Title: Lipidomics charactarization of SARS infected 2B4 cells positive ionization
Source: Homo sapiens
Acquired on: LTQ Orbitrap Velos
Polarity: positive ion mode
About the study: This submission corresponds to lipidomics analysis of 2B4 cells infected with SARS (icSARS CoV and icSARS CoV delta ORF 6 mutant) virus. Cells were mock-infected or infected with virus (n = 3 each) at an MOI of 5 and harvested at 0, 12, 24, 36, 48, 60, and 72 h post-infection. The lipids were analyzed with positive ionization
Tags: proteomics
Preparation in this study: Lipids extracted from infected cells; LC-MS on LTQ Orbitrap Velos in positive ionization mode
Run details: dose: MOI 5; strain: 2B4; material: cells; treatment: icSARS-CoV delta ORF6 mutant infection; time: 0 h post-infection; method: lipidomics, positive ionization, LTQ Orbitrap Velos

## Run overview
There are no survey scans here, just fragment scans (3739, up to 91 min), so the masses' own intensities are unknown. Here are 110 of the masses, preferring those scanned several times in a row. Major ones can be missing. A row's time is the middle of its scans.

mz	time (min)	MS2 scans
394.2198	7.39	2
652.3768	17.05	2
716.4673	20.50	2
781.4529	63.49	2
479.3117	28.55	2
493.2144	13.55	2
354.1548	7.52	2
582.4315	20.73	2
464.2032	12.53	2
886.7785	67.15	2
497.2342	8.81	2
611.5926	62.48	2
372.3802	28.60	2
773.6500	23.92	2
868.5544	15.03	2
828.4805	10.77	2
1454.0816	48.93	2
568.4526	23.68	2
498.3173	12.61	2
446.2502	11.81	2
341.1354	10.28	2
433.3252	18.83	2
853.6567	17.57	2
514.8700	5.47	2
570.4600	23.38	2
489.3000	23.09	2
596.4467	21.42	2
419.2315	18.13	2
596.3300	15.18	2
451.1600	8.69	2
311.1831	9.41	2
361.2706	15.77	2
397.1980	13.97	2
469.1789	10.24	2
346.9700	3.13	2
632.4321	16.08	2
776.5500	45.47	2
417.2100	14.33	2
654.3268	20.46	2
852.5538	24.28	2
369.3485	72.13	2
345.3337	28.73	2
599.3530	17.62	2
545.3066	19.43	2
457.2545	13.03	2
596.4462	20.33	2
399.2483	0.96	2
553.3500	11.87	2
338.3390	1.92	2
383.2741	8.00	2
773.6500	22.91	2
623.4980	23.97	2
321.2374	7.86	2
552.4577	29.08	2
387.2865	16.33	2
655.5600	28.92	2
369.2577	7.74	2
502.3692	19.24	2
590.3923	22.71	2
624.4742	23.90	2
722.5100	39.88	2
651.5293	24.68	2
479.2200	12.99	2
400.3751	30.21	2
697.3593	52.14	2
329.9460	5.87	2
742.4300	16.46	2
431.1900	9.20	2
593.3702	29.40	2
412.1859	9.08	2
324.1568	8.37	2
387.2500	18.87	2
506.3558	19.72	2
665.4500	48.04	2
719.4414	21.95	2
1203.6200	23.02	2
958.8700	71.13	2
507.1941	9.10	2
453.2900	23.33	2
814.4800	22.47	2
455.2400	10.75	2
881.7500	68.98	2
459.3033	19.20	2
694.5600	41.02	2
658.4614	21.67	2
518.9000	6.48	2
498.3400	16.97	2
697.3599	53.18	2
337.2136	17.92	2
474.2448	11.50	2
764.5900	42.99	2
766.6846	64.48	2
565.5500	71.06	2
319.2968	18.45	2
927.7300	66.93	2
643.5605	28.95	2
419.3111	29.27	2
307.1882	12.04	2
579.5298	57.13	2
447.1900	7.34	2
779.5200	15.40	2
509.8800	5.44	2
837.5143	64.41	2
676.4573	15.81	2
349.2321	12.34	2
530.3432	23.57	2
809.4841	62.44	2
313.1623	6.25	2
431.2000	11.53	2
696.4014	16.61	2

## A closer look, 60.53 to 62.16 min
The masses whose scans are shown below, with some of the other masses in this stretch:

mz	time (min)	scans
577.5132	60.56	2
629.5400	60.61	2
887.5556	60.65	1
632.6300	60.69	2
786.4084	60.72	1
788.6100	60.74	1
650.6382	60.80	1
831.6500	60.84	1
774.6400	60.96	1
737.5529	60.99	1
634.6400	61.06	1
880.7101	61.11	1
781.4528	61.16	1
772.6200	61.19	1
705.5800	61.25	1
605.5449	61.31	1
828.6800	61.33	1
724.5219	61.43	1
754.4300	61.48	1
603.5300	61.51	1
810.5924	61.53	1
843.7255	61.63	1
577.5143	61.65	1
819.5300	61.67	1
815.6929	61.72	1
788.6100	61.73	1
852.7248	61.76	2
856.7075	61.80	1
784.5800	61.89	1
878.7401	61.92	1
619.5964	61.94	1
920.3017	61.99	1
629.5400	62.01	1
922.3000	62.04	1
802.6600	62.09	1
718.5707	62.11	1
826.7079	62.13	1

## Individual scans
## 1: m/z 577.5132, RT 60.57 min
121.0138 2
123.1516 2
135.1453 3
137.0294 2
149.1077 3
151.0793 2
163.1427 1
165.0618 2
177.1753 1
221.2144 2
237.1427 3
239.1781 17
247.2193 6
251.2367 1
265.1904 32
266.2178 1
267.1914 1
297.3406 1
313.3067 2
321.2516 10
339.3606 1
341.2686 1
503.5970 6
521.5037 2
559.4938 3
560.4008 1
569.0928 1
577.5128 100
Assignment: The ion is C37H69O4+. This scan alone may not settle the call.

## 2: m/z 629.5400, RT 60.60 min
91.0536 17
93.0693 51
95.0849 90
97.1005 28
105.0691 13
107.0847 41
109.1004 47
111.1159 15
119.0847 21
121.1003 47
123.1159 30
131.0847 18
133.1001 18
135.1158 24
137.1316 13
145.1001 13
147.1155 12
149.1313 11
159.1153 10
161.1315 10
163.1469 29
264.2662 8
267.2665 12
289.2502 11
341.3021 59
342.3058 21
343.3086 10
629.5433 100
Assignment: Small ions: 163.1469 C12H19+, 161.1315 C12H17+, 159.1153 C12H15+, 149.1313 C11H17+, 147.1155 C11H15+, 145.1001 C11H13+, 137.1316 C10H17+, 135.1158 C10H15+, 133.1001 C10H13+, 131.0847 C10H11+, 123.1159 C9H15+, 121.1003 C9H13+, 119.0847 C9H11+, 111.1159 C8H15+, 109.1004 C8H13+, 107.0847 C8H11+, 105.0691 C8H9+, 97.1005 C7H13+, 95.0849 C7H11+, 93.0693 C7H9+, 91.0536 C7H7+. Often a marker: 91.0536 (benzyl or tropylium); isomers are possible. Formula candidates: C36H73N2O6+, score 0.49. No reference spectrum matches.

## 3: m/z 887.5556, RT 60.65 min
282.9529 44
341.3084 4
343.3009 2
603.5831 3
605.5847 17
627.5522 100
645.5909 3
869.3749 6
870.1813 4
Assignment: A weak lead: PI 38:4, C47H83O13P, [M+H]+. This scan alone may not settle the call.
Fragment ions:
627.5522 = C38H75O6+
605.5847 = C40H77O3+

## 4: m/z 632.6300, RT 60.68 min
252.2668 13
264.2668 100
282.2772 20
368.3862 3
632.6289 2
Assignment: Lipid: Cer 18:1;O2/24:0 (C42H83NO3, [M+H-H2O]+). Double-bond positions are not determined.
Fragment ions:
632.6289 = precursor
282.2772 = C18H36NO+
264.2668 = C18H34N+
252.2668 = C17H34N+

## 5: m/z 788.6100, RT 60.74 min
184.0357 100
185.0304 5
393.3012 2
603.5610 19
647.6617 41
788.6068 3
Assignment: Probably PC 36:1, C44H86NO8P, as [M+H]+.
Fragment ions:
788.6068 = precursor
184.0357 = C4H11NO5P+

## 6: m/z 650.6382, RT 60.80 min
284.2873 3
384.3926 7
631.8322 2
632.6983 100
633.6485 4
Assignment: Tentative composition C42H84NO3+. Much of the strong signal is not assigned to this ion.

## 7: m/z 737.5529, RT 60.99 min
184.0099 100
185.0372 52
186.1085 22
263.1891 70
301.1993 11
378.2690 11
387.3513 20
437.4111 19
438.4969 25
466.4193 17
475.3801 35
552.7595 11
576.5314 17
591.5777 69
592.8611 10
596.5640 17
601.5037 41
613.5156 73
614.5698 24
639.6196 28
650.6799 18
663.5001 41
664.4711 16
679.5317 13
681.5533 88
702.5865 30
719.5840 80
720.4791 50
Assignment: Tentative composition C42H78N2O6P+. This scan alone may not settle the call.

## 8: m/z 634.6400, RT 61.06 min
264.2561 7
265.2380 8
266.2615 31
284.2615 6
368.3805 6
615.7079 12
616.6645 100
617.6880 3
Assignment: Likely inorganic or metal-containing ion. This scan alone may not settle the call.

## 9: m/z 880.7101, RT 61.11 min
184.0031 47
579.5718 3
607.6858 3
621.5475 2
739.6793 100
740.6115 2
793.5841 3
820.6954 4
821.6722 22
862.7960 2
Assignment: Probably PC O-44:4, C52H98NO7P, as [M+H]+. This scan alone may not settle the call.
Fragment ions:
821.6722 = C50H94O6P+ loss of C2H5NO
739.6793 = C49H89NO3+•

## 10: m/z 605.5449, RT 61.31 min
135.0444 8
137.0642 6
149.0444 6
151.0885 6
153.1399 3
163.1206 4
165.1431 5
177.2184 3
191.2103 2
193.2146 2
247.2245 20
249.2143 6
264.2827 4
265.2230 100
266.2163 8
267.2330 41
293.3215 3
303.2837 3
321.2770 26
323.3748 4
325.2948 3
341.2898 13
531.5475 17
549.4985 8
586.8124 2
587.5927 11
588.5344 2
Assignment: Tentative composition C39H73O4+. This scan alone may not settle the call.

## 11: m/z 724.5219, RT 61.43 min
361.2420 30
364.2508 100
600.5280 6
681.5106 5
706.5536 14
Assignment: Tentative composition C41H75NO7P+. This scan alone may not settle the call.

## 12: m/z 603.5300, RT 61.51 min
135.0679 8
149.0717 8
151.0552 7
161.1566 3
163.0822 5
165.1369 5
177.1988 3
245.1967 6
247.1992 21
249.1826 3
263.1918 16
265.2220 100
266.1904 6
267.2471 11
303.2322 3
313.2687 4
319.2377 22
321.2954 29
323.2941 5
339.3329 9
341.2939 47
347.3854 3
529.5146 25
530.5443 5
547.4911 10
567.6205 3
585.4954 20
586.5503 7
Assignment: Tentative composition C39H71O4+. This scan alone may not settle the call.

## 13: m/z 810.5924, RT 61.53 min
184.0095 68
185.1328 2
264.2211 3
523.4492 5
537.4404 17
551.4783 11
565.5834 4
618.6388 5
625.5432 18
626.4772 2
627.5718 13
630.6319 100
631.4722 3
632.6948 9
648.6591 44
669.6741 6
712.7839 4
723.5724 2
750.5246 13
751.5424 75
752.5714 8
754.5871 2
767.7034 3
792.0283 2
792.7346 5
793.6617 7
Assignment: Tentative composition C46H85NO8P+. This scan alone may not settle the call.

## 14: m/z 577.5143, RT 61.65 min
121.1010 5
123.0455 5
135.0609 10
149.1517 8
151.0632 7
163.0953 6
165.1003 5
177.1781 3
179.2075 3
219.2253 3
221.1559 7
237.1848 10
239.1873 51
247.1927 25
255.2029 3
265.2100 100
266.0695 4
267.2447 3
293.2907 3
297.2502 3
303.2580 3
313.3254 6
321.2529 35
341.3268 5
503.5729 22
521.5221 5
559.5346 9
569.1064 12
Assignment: Tentative composition C37H69O4+. This scan alone may not settle the call.

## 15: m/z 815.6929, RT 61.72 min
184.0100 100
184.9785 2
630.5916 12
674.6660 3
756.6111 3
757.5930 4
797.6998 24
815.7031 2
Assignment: Tentative composition C47H96N2O6P+. This scan alone may not settle the call.

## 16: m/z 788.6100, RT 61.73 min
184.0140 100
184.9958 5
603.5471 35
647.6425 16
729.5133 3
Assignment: C44H87NO8P+; most likely C44H86NO8P as [M+H]+. No structure assigned. Class: Glycerophospholipids. This scan alone may not settle the call.
Fragment ions:
603.5471 = C43H71O+
184.0140 = C7H7NO3P+

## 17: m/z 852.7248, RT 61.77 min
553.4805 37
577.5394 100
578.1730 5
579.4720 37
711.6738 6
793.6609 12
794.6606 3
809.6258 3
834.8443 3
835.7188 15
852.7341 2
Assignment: Tentative composition C51H98NO8+. This scan alone may not settle the call.
Fragment ions:
835.7188 = C51H97NO7+•
553.4805 = C34H65O5+

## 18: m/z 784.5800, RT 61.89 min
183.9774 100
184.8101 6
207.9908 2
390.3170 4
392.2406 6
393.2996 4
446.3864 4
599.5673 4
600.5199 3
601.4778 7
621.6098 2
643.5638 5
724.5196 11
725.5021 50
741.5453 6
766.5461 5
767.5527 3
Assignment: A weak lead: PC 36:3, C44H82NO8P, [M+H]+. This scan alone may not settle the call.
Fragment ions:
724.5196 = C41H75NO7P+ loss of C3H8O
643.5638 = C42H75O4+ loss of C2H8NO4P
601.4778 = C38H65O5+
392.2406 = C22H34NO5+

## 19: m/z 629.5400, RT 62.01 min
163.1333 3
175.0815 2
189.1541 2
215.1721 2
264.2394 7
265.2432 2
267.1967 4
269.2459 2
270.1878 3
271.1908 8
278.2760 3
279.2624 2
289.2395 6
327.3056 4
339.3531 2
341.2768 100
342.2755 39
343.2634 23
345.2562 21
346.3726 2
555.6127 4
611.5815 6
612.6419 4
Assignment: Formula candidates: C36H73N2O6+, score 0.13. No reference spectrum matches.

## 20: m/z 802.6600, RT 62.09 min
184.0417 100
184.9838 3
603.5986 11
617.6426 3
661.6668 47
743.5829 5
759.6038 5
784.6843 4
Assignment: Probably PC O-38:1, C46H92NO7P, as [M+H]+. This scan alone may not settle the call.

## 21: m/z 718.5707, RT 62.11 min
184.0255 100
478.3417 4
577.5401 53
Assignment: Tentative composition C40H81NO7P+. This scan alone may not settle the call.

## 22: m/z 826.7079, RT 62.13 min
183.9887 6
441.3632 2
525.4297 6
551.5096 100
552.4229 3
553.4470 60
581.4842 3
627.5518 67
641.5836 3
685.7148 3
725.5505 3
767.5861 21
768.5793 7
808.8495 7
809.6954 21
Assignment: Tentative composition C49H96NO8+. This scan alone may not settle the call.

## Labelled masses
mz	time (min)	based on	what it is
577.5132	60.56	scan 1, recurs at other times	probably C37H69O4+ (perhaps background, or a peak's tail)
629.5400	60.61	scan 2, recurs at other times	unassigned (perhaps background, or a peak's tail)
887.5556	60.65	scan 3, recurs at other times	tentatively PI 38:4, C47H83O13P [M+H]+ (perhaps background, or a peak's tail)
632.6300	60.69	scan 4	Cer 18:1;O2/24:0, C42H83NO3 [M+H-H2O]+
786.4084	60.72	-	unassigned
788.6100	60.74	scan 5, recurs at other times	likely PC 36:1, C44H86NO8P [M+H]+ (perhaps background, or a peak's tail)
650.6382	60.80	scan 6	tentatively C42H84NO3+ (the spectrum may be mixed)
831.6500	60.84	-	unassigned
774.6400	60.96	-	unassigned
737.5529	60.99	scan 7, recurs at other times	tentatively C42H78N2O6P+ (perhaps background, or a peak's tail)
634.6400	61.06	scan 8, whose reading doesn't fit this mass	unassigned
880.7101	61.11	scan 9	likely PC O-44:4, C52H98NO7P [M+H]+
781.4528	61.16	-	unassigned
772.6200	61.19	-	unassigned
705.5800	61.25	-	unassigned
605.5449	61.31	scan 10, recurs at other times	tentatively C39H73O4+ (perhaps background, or a peak's tail)
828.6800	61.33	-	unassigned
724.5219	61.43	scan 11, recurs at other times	tentatively C41H75NO7P+ (perhaps background, or a peak's tail)
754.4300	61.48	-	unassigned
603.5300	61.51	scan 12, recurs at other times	tentatively C39H71O4+ (perhaps background, or a peak's tail)
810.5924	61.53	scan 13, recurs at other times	tentatively C46H85NO8P+ (perhaps background, or a peak's tail)
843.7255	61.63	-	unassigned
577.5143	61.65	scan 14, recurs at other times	tentatively C37H69O4+ (perhaps background, or a peak's tail)
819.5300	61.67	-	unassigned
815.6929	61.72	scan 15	tentatively C47H96N2O6P+
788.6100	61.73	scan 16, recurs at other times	probably C44H86NO8P [M+H]+ (perhaps background, or a peak's tail)
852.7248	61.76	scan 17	tentatively C51H98NO8+
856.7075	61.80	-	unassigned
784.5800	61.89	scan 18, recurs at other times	tentatively PC 36:3, C44H82NO8P [M+H]+ (perhaps background, or a peak's tail)
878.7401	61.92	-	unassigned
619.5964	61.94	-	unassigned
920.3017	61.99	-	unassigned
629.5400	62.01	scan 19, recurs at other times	unassigned (perhaps background, or a peak's tail)
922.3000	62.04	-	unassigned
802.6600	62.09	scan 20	likely PC O-38:1, C46H92NO7P [M+H]+
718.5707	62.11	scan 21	tentatively C40H81NO7P+
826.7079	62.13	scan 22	tentatively C49H96NO8+